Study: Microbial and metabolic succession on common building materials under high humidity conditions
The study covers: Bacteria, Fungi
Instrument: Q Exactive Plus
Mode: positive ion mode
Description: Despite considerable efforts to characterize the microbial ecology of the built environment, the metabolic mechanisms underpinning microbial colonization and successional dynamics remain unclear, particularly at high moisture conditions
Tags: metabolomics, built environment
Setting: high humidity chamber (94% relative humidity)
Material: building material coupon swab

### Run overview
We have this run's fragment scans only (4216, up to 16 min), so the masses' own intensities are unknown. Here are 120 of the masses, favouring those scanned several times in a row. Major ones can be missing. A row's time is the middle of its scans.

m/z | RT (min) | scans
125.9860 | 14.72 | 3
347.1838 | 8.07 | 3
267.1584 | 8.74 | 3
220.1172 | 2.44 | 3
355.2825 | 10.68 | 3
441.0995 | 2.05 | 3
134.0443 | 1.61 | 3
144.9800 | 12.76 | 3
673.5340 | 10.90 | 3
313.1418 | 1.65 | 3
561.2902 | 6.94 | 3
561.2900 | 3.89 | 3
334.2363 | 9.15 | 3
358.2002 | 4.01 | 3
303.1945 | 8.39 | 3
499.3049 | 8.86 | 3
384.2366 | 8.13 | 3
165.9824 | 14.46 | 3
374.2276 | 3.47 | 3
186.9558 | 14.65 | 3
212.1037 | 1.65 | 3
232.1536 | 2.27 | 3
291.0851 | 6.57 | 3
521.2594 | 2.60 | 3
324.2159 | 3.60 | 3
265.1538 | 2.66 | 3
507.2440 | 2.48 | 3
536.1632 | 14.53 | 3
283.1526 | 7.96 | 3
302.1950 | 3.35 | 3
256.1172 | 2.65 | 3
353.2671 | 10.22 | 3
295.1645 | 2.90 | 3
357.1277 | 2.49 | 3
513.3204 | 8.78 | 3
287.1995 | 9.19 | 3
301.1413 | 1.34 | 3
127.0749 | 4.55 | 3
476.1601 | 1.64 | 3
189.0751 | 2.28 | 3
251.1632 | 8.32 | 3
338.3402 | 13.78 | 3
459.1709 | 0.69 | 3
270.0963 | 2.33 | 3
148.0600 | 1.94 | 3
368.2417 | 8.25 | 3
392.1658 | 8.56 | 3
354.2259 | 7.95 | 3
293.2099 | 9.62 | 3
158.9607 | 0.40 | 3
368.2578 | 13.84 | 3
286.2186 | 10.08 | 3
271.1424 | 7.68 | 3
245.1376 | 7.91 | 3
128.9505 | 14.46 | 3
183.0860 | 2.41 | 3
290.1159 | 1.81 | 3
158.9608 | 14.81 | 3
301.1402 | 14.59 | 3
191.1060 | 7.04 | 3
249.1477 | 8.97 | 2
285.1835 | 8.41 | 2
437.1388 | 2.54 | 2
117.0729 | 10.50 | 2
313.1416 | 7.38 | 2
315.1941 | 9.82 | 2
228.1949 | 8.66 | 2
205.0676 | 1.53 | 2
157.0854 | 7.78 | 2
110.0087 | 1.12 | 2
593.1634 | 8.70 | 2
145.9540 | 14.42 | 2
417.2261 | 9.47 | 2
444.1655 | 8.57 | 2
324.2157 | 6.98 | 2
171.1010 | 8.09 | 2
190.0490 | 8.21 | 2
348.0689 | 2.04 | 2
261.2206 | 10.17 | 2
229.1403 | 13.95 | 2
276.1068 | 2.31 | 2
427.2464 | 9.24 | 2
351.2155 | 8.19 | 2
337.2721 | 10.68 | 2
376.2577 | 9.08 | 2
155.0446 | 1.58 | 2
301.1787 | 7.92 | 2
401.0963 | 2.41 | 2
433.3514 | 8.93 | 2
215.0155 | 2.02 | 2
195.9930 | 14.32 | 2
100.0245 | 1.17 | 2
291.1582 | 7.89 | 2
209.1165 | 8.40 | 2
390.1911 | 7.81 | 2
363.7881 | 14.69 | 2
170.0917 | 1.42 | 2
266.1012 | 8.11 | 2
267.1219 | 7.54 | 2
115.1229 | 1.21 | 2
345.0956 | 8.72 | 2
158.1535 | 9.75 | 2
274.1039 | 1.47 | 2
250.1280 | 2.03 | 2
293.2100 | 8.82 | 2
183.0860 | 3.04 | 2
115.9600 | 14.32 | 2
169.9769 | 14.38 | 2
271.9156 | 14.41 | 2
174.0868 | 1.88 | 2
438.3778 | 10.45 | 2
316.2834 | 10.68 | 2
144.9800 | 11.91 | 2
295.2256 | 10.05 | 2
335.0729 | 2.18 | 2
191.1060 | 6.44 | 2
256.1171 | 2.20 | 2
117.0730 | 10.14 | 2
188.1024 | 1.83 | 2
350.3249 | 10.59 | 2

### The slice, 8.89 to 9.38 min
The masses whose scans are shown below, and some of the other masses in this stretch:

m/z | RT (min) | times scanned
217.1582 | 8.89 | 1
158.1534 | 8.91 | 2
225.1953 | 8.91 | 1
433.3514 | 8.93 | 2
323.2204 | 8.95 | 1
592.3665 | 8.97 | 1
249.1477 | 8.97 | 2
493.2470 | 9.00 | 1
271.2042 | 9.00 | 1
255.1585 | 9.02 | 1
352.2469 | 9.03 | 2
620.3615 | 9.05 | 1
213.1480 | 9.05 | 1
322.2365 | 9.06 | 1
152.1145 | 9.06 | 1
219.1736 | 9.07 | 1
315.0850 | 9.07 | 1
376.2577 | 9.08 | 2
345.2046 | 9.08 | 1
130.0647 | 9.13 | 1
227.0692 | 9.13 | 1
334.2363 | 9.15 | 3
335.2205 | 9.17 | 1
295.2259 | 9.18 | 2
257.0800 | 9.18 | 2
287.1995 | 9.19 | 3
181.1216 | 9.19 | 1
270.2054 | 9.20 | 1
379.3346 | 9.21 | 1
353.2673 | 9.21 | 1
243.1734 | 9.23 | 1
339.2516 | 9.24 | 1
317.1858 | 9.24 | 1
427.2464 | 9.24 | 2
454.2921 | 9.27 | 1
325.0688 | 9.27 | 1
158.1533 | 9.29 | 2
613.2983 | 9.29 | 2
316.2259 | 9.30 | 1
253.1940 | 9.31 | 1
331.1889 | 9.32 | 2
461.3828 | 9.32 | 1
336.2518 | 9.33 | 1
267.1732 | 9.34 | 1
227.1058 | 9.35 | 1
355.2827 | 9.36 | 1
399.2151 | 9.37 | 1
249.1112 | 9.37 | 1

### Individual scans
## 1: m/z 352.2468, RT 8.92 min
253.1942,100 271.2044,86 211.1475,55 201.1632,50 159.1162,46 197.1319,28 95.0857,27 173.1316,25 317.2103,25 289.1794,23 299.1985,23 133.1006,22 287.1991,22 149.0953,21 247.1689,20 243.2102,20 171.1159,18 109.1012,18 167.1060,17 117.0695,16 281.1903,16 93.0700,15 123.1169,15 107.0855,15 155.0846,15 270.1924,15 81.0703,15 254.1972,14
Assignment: C20H34NO4+; most likely C20H30O4 as [M+NH4]+. No structure assigned. (p = 0.95).
Annotated peaks: 317.2103 C20H29O3+; 289.1794 C18H25O3+; 281.1903 C20H25O+; 253.1942 C19H25+; 247.1689 C16H23O2+; 243.2102 C18H27+; 201.1632 C15H21+; 173.1316 C13H17+; 171.1159 C13H15+; 167.1060 C10H15O2+; 159.1162 C12H15+; 155.0846 C12H11+; 149.0953 C10H13O+; 133.1006 C10H13+; 123.1169 C9H15+; 117.0695 C9H9+; 109.1012 C8H13+; 107.0855 C8H11+; 95.0857 C7H11+; 93.0700 C7H9+; 81.0703 C6H9+

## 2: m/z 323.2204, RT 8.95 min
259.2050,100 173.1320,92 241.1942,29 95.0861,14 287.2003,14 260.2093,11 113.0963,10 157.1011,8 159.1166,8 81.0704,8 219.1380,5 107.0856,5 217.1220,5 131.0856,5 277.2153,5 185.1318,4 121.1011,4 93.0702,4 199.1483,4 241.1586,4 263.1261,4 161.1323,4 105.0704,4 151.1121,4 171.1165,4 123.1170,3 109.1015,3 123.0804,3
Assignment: The ion is C19H31O4+. (p = 0.99).
Annotated peaks: 287.2003 C19H27O2+; 277.2153 C18H29O2+; 259.2050 C18H27O+; 241.1942 C18H25+; 241.1586 C17H21O+; 219.1380 C14H19O2+; 173.1320 C13H17+; 161.1323 C12H17+; 159.1166 C12H15+; 157.1011 C12H13+; 131.0856 C10H11+; 121.1011 C9H13+; 113.0963 C7H13O+; 107.0856 C8H11+; 95.0861 C7H11+; 93.0702 C7H9+; 81.0704 C6H9+

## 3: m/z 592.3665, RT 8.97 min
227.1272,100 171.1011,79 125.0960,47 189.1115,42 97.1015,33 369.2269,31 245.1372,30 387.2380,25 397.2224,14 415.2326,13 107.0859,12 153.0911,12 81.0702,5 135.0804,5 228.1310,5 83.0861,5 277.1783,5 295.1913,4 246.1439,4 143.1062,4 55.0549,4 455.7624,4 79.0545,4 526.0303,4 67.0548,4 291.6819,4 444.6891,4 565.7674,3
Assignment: C29H54NO11+; most likely C29H50O11 as [M+NH4]+. No structure assigned. (p = 0.97).
Annotated peaks: 415.2326 C21H35O8+; 387.2380 C20H35O7+; 369.2269 C20H33O6+; 295.1913 C17H27O4+; 227.1272 C12H19O4+; 189.1115 C9H17O4+; 171.1011 C9H15O3+; 153.0911 C9H13O2+; 143.1062 C8H15O2+; 135.0804 C9H11O+; 125.0960 C8H13O+; 107.0859 C8H11+; 97.1015 C7H13+; 83.0861 C6H11+; 81.0702 C6H9+; 55.0549 C4H7+

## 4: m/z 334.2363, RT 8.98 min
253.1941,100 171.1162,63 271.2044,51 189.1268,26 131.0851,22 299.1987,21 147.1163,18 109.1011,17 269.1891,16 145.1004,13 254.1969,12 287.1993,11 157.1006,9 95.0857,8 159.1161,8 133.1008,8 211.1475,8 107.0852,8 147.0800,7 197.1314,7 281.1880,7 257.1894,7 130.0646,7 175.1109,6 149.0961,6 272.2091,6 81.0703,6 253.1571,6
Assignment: C20H32NO3+; most likely C20H28O3 as [M+NH4]+. No structure assigned. (p = 0.98).
Annotated peaks: 287.1993 C19H27O2+; 271.2044 C19H27O+; 269.1891 C19H25O+; 257.1894 C18H25O+; 253.1941 C19H25+; 189.1268 C13H17O+; 175.1109 C12H15O+; 171.1162 C13H15+; 159.1161 C12H15+; 157.1006 C12H13+; 149.0961 C10H13O+; 147.1163 C11H15+; 147.0800 C10H11O+; 145.1004 C11H13+; 133.1008 C10H13+; 131.0851 C10H11+; 109.1011 C8H13+; 107.0852 C8H11+; 95.0857 C7H11+; 81.0703 C6H9+
Candidates for C20H28O3 [M+NH4]+, with the chance of each: CC(C)(O)c1ccc2c(c1)CCC1C(C)(C(=O)O)CCCC21C 28%; Majusanic acid E, CC(CO)c1ccc2c(c1)CCC1C(C)(C(=O)O)CCCC21C 4%; other 68%

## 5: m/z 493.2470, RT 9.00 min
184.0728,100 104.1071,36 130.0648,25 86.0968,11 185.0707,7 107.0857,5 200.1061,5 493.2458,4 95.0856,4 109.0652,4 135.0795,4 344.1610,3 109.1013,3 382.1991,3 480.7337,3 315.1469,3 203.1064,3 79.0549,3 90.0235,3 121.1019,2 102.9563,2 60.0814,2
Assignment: Small ions: 130.0648 C9H8N+, 104.1071 C5H14NO+, 86.0968 C5H12N+.

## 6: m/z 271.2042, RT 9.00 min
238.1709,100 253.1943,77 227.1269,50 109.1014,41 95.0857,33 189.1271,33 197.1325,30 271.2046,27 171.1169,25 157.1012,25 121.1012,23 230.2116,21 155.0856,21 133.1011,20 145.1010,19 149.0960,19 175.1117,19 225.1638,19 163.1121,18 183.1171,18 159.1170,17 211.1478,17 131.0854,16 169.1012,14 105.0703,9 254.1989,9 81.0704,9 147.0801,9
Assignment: The ion is C19H27O+. (p = 1.00).
Annotated peaks: 271.2046 C19H27O+ precursor; 253.1943 C19H25+; 238.1709 C18H22+•; 225.1638 C17H21+; 211.1478 C16H19+; 197.1325 C15H17+; 189.1271 C13H17O+; 183.1171 C14H15+; 175.1117 C12H15O+; 171.1169 C13H15+; 169.1012 C13H13+; 163.1121 C11H15O+; 159.1170 C12H15+; 157.1012 C12H13+; 155.0856 C12H11+; 149.0960 C10H13O+; 147.0801 C10H11O+; 145.1010 C11H13+; 133.1011 C10H13+; 131.0854 C10H11+; 121.1012 C9H13+; 109.1014 C8H13+; 105.0703 C8H9+; 95.0857 C7H11+; 81.0704 C6H9+

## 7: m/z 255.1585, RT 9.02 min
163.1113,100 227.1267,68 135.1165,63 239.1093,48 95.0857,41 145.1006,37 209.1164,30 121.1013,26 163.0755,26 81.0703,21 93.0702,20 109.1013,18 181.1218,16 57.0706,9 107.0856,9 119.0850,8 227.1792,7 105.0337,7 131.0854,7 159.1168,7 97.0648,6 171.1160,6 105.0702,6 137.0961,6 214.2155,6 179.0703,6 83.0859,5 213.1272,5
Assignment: C14H23O4+; most likely C14H22O4 as [M+H]+. No structure assigned. (p = 0.92).
Annotated peaks: 209.1164 C12H17O3+; 181.1218 C11H17O2+; 171.1160 C13H15+; 163.1113 C11H15O+; 159.1168 C12H15+; 145.1006 C11H13+; 137.0961 C9H13O+; 135.1165 C10H15+; 131.0854 C10H11+; 121.1013 C9H13+; 119.0850 C9H11+; 109.1013 C8H13+; 107.0856 C8H11+; 105.0702 C8H9+; 105.0337 C7H5O+; 97.0648 C6H9O+; 95.0857 C7H11+; 93.0702 C7H9+; 83.0859 C6H11+; 81.0703 C6H9+; 57.0706 C4H9+

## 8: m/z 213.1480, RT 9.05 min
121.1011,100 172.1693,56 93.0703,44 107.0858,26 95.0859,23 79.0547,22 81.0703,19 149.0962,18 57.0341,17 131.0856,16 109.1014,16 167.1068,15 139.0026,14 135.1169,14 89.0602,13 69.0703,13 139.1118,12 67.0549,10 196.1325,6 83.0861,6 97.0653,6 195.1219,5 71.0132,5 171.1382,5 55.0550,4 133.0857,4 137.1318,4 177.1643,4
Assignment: C12H21O3+; most likely C12H20O3 as [M+H]+. No structure assigned. (p = 0.97).
Annotated peaks: 171.1382 C10H19O2+; 167.1068 C10H15O2+; 149.0962 C10H13O+; 139.1118 C9H15O+; 135.1169 C10H15+; 131.0856 C10H11+; 121.1011 C9H13+; 109.1014 C8H13+; 107.0858 C8H11+; 97.0653 C6H9O+; 95.0859 C7H11+; 93.0703 C7H9+; 83.0861 C6H11+; 81.0703 C6H9+; 79.0547 C6H7+; 71.0132 C3H3O2+; 69.0703 C5H9+; 67.0549 C5H7+; 57.0341 C3H5O+; 55.0550 C4H7+

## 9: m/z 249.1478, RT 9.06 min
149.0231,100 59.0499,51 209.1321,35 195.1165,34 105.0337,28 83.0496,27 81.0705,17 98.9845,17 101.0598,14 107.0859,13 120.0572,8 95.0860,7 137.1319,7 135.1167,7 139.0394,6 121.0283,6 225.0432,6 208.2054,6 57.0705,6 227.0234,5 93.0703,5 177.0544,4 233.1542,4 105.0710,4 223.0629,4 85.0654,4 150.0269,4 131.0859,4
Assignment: C15H21O3+; most likely C15H20O3 as [M+H]+. No structure assigned. (p = 0.92).
Annotated peaks: 195.1165 C15H15+; 177.0544 C10H9O3+; 149.0231 C8H5O3+; 139.0394 C7H7O3+; 137.1319 C10H17+; 135.1167 C10H15+; 121.0283 C7H5O2+; 107.0859 C8H11+; 105.0337 C7H5O+; 101.0598 C5H9O2+; 95.0860 C7H11+; 93.0703 C7H9+; 85.0654 C5H9O+; 83.0496 C5H7O+; 81.0705 C6H9+; 59.0499 C3H7O+; 57.0705 C4H9+

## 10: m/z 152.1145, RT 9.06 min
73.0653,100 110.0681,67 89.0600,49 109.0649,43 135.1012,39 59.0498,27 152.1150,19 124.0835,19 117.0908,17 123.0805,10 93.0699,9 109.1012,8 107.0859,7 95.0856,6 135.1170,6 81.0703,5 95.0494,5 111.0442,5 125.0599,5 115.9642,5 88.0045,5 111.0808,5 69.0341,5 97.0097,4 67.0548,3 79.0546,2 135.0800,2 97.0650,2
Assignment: The ion is C10H15O+. What was isolated is the M+1 isotope of that ion.

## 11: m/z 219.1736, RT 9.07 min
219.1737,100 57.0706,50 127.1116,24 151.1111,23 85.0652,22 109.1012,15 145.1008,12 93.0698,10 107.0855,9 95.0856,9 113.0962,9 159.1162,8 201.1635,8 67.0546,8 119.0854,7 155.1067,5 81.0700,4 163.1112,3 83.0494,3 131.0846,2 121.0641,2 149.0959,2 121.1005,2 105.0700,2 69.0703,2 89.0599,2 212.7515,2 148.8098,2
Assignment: The ion is C15H23O+. (p = 1.00).
Annotated peaks: 219.1737 C15H23O+ precursor; 201.1635 C15H21+; 163.1112 C11H15O+; 159.1162 C12H15+; 151.1111 C10H15O+; 149.0959 C10H13O+; 145.1008 C11H13+; 131.0846 C10H11+; 127.1116 C8H15O+; 121.1005 C9H13+; 121.0641 C8H9O+; 119.0854 C9H11+; 113.0962 C7H13O+; 109.1012 C8H13+; 107.0855 C8H11+; 105.0700 C8H9+; 95.0856 C7H11+; 93.0698 C7H9+; 85.0652 C5H9O+; 83.0494 C5H7O+; 81.0700 C6H9+; 69.0703 C5H9+; 67.0546 C5H7+; 57.0706 C4H9+

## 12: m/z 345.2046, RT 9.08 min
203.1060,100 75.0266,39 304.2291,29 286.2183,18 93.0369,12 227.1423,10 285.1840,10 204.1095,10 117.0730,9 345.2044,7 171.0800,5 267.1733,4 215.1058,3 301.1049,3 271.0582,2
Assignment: C21H29O4+; most likely C21H28O4 as [M+H]+. No structure assigned. (p = 0.94).
Annotated peaks: 345.2044 C21H29O4+ precursor; 285.1840 C19H25O2+; 227.1423 C16H19O+; 203.1060 C13H15O2+; 171.0800 C12H11O+
Candidates for C21H28O4 [M+H]+, with the chance of each: Methyl 15-hydroxy-7-oxodehydroabietate, COC(=O)C1(C)CCCC2(C)c3ccc(C(C)(C)O)cc3C(=O)CC12 44%; COC(=O)C1(C)CCCC2(C)c3cc(OC)c(C(C)=O)cc3CCC12 10%; COC(=O)C1(C)CCCC2(C)c3cc(O)c(C(C)C)cc3C(=O)CC12 5%; other 41%

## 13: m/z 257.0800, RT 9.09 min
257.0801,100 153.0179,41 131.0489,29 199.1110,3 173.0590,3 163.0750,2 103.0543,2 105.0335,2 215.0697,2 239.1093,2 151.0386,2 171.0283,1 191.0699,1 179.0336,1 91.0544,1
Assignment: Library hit: Pinocembrin; C15H12O4; [M+H]+; c1cccc(C2CC(=O)c3c(O)cc(O)cc3O2)c1.
Annotated peaks: 257.0801 C15H13O4+ precursor; 215.0697 C13H11O3+; 191.0699 C11H11O3+; 179.0336 C9H7O4+ (piece *C1CC(=O)c2c(O)cc(O)cc2O1); 173.0590 C11H9O2+; 153.0179 C7H5O4+; 151.0386 C8H7O3+; 131.0489 C9H7O+; 103.0543 C8H7+

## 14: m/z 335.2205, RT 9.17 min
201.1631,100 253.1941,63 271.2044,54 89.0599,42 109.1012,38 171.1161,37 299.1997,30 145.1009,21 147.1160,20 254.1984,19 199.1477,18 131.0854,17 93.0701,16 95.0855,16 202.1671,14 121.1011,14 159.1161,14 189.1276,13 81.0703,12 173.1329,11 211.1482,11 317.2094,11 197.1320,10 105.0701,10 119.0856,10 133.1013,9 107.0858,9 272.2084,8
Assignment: C20H31O4+; most likely C20H30O4 as [M+H]+. No structure assigned. (p = 0.92).
Annotated peaks: 299.1997 C20H27O2+; 271.2044 C19H27O+; 253.1941 C19H25+; 201.1631 C15H21+; 199.1477 C15H19+; 189.1276 C13H17O+; 173.1329 C13H17+; 171.1161 C13H15+; 159.1161 C12H15+; 147.1160 C11H15+; 145.1009 C11H13+; 133.1013 C10H13+; 131.0854 C10H11+; 121.1011 C9H13+; 119.0856 C9H11+; 109.1012 C8H13+; 107.0858 C8H11+; 105.0701 C8H9+; 95.0855 C7H11+; 93.0701 C7H9+; 81.0703 C6H9+
Candidates for C20H30O4 [M+H]+, with the chance of each: CC(C)C1(O)C=C2C(=O)CC3C(C)(C(=O)O)CCCC3(C)C2CC1 8%; CC1(C(=O)O)CCCC2(C)C3CC4OC(C)(C)C4(O)C=C3CCC12 4%; other 88%

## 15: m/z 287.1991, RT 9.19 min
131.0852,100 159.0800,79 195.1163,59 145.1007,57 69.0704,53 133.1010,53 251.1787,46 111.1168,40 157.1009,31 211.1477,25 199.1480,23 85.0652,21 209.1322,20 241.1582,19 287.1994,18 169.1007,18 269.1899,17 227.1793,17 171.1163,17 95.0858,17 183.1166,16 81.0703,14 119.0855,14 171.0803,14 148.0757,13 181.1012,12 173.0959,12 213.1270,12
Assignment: The ion is C19H27O2+. (p = 0.99).
Annotated peaks: 287.1994 C19H27O2+ precursor; 269.1899 C19H25O+; 251.1787 C19H23+; 241.1582 C17H21O+; 227.1793 C17H23+; 213.1270 C15H17O+; 211.1477 C16H19+; 209.1322 C16H17+; 199.1480 C15H19+; 183.1166 C14H15+; 173.0959 C12H13O+; 171.1163 C13H15+; 171.0803 C12H11O+; 169.1007 C13H13+; 159.0800 C11H11O+; 157.1009 C12H13+; 145.1007 C11H13+; 133.1010 C10H13+; 131.0852 C10H11+; 119.0855 C9H11+; 111.1168 C8H15+; 95.0858 C7H11+; 85.0652 C5H9O+; 81.0703 C6H9+; 69.0704 C5H9+

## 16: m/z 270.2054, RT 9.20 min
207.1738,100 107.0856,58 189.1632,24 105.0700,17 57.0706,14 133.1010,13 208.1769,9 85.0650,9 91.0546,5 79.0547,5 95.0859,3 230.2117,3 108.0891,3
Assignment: C15H28NO3+; most likely C15H24O3 as [M+NH4]+. No structure assigned. (p = 0.98).
Annotated peaks: 207.1738 C14H23O+; 189.1632 C14H21+; 133.1010 C10H13+; 107.0856 C8H11+; 105.0700 C8H9+; 91.0546 C7H7+; 85.0650 C5H9O+; 79.0547 C6H7+; 57.0706 C4H9+

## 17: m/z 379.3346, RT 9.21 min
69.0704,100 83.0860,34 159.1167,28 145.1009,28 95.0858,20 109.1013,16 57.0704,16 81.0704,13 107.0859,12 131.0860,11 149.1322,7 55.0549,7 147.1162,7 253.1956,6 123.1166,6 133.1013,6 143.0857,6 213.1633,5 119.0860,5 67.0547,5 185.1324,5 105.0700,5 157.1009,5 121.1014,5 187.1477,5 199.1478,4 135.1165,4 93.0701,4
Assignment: The ion is C28H43+. (p = 1.00).
Annotated peaks: 253.1956 C19H25+; 213.1633 C16H21+; 199.1478 C15H19+; 187.1477 C14H19+; 185.1324 C14H17+; 159.1167 C12H15+; 157.1009 C12H13+; 149.1322 C11H17+; 147.1162 C11H15+; 145.1009 C11H13+; 143.0857 C11H11+; 135.1165 C10H15+; 133.1013 C10H13+; 131.0860 C10H11+; 123.1166 C9H15+; 121.1014 C9H13+; 119.0860 C9H11+; 109.1013 C8H13+; 107.0859 C8H11+; 105.0700 C8H9+; 95.0858 C7H11+; 83.0860 C6H11+; 81.0704 C6H9+; 69.0704 C5H9+; 67.0547 C5H7+; 57.0704 C4H9+; 55.0549 C4H7+
Candidates, with the chance of each: Ergosterol, CC(C)C(C)C=CC(C)C1CCC2C3=CC=C4CC(O)CCC4(C)C3CCC21C as [M+H-H2O]+ 26%; CC(C)C(C)C=CC(C)C1CCC2C3C(O)C=C4CC(O)CCC4(C)C3CCC12C as [M+H-2H2O]+ 8%; CC1=C(C=CC2=CCCC3(C)C2CCC3C(C)C=CC(C)C(C)C)CC(O)CC1 as [M+H-H2O]+ 4%; ergosta-7,22-diene-3beta,6beta-diol, CC(C)C(C)C=CC(C)C1CCC2C3=CC(O)C4CC(O)CCC4(C)C3CCC21C as [M+H-2H2O]+ 3%; other 59%

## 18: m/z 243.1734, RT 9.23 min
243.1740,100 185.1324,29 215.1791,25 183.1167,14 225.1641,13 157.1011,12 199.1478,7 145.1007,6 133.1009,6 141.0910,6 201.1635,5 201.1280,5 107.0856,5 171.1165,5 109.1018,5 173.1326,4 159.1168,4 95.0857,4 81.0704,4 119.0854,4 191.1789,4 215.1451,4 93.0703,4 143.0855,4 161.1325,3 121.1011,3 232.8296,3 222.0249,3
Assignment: The ion is C17H23O+. (p = 0.99).
Annotated peaks: 243.1740 C17H23O+ precursor; 225.1641 C17H21+; 215.1791 C16H23+; 201.1635 C15H21+; 201.1280 C14H17O+; 199.1478 C15H19+; 185.1324 C14H17+; 183.1167 C14H15+; 173.1326 C13H17+; 171.1165 C13H15+; 161.1325 C12H17+; 159.1168 C12H15+; 157.1011 C12H13+; 145.1007 C11H13+; 143.0855 C11H11+; 133.1009 C10H13+; 121.1011 C9H13+; 119.0854 C9H11+; 109.1018 C8H13+; 107.0856 C8H11+; 95.0857 C7H11+; 93.0703 C7H9+; 81.0704 C6H9+

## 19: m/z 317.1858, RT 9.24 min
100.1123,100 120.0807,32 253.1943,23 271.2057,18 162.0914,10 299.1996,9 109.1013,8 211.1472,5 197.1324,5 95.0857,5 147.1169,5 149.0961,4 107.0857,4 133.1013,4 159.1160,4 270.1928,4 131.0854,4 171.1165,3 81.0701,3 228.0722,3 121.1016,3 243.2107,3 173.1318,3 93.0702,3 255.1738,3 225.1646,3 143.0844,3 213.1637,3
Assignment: Small ions: 120.0807 C8H10N+, 109.1013 C8H13+, 100.1123 C6H14N+.

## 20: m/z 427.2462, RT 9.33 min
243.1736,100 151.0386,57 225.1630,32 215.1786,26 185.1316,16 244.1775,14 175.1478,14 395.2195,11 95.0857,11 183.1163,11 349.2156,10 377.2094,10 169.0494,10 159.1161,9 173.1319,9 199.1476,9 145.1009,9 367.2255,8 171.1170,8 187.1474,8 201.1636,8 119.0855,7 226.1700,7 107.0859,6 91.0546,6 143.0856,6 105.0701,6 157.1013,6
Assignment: The ion is C26H35O5+. (p = 0.99).
Annotated peaks: 367.2255 C24H31O3+; 349.2156 C24H29O2+; 243.1736 C17H23O+; 225.1630 C17H21+; 215.1786 C16H23+; 201.1636 C15H21+; 199.1476 C15H19+; 187.1474 C14H19+; 185.1316 C14H17+; 183.1163 C14H15+; 175.1478 C13H19+; 173.1319 C13H17+; 171.1170 C13H15+; 169.0494 C8H9O4+; 159.1161 C12H15+; 157.1013 C12H13+; 151.0386 C8H7O3+; 145.1009 C11H13+; 143.0856 C11H11+; 119.0855 C9H11+; 107.0859 C8H11+; 105.0701 C8H9+; 95.0857 C7H11+; 91.0546 C7H7+

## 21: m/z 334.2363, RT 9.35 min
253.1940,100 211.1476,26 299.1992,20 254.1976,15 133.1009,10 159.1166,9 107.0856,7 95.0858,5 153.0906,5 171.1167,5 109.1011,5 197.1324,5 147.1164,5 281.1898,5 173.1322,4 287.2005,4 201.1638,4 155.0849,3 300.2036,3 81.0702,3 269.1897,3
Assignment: C20H32NO3+; most likely C20H28O3 as [M+NH4]+. No structure assigned. (p = 0.99).
Annotated peaks: 299.1992 C20H27O2+; 287.2005 C19H27O2+; 281.1898 C20H25O+; 253.1940 C19H25+; 173.1322 C13H17+; 171.1167 C13H15+; 159.1166 C12H15+; 153.0906 C9H13O2+; 147.1164 C11H15+; 133.1009 C10H13+; 109.1011 C8H13+; 107.0856 C8H11+; 95.0858 C7H11+

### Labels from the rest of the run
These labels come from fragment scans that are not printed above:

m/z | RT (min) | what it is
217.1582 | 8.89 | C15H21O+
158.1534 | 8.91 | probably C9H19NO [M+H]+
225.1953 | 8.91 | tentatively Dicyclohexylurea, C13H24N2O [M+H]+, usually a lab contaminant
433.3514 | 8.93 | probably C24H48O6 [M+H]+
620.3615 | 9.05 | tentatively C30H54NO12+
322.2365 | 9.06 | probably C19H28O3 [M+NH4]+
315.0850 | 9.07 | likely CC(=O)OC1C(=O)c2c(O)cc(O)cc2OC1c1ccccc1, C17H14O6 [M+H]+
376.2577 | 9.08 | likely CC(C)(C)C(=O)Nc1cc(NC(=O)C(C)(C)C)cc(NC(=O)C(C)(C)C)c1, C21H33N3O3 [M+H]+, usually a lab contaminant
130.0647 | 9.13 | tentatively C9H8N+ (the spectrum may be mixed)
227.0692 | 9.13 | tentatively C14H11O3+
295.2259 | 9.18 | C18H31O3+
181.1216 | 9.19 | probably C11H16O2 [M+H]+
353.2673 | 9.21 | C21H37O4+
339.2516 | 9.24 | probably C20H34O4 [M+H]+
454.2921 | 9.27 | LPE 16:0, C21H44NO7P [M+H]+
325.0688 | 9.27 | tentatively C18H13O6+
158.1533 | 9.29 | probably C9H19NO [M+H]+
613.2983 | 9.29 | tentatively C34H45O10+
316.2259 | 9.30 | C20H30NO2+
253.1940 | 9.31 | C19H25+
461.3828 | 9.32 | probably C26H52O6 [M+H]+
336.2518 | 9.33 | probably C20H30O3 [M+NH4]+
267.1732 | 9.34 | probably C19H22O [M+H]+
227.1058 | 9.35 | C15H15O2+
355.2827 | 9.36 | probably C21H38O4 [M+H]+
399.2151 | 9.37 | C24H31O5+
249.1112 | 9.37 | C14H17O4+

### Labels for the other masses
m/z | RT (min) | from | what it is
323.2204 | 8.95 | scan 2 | C19H31O4+
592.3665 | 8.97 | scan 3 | probably C29H50O11 [M+NH4]+
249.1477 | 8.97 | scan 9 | probably C15H20O3 [M+H]+
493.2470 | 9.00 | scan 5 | no label
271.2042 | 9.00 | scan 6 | C19H27O+
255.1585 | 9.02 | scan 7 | probably C14H22O4 [M+H]+
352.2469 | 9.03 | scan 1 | probably C20H30O4 [M+NH4]+
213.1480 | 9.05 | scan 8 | probably C12H20O3 [M+H]+
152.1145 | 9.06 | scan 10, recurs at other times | perhaps an isotope peak of C10H15O+ (perhaps background, or a peak's tail)
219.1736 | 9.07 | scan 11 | C15H23O+
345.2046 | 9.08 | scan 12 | probably C21H28O4 [M+H]+
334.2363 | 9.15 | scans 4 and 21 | probably C20H28O3 [M+NH4]+
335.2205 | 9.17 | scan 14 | probably C20H30O4 [M+H]+
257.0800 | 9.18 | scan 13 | putatively Pinocembrin, C15H12O4 [M+H]+
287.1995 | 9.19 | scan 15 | C19H27O2+
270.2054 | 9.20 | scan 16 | probably C15H24O3 [M+NH4]+
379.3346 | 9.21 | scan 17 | C28H43+
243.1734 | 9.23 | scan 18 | C17H23O+
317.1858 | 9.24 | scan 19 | no label
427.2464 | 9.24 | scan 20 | C26H35O5+
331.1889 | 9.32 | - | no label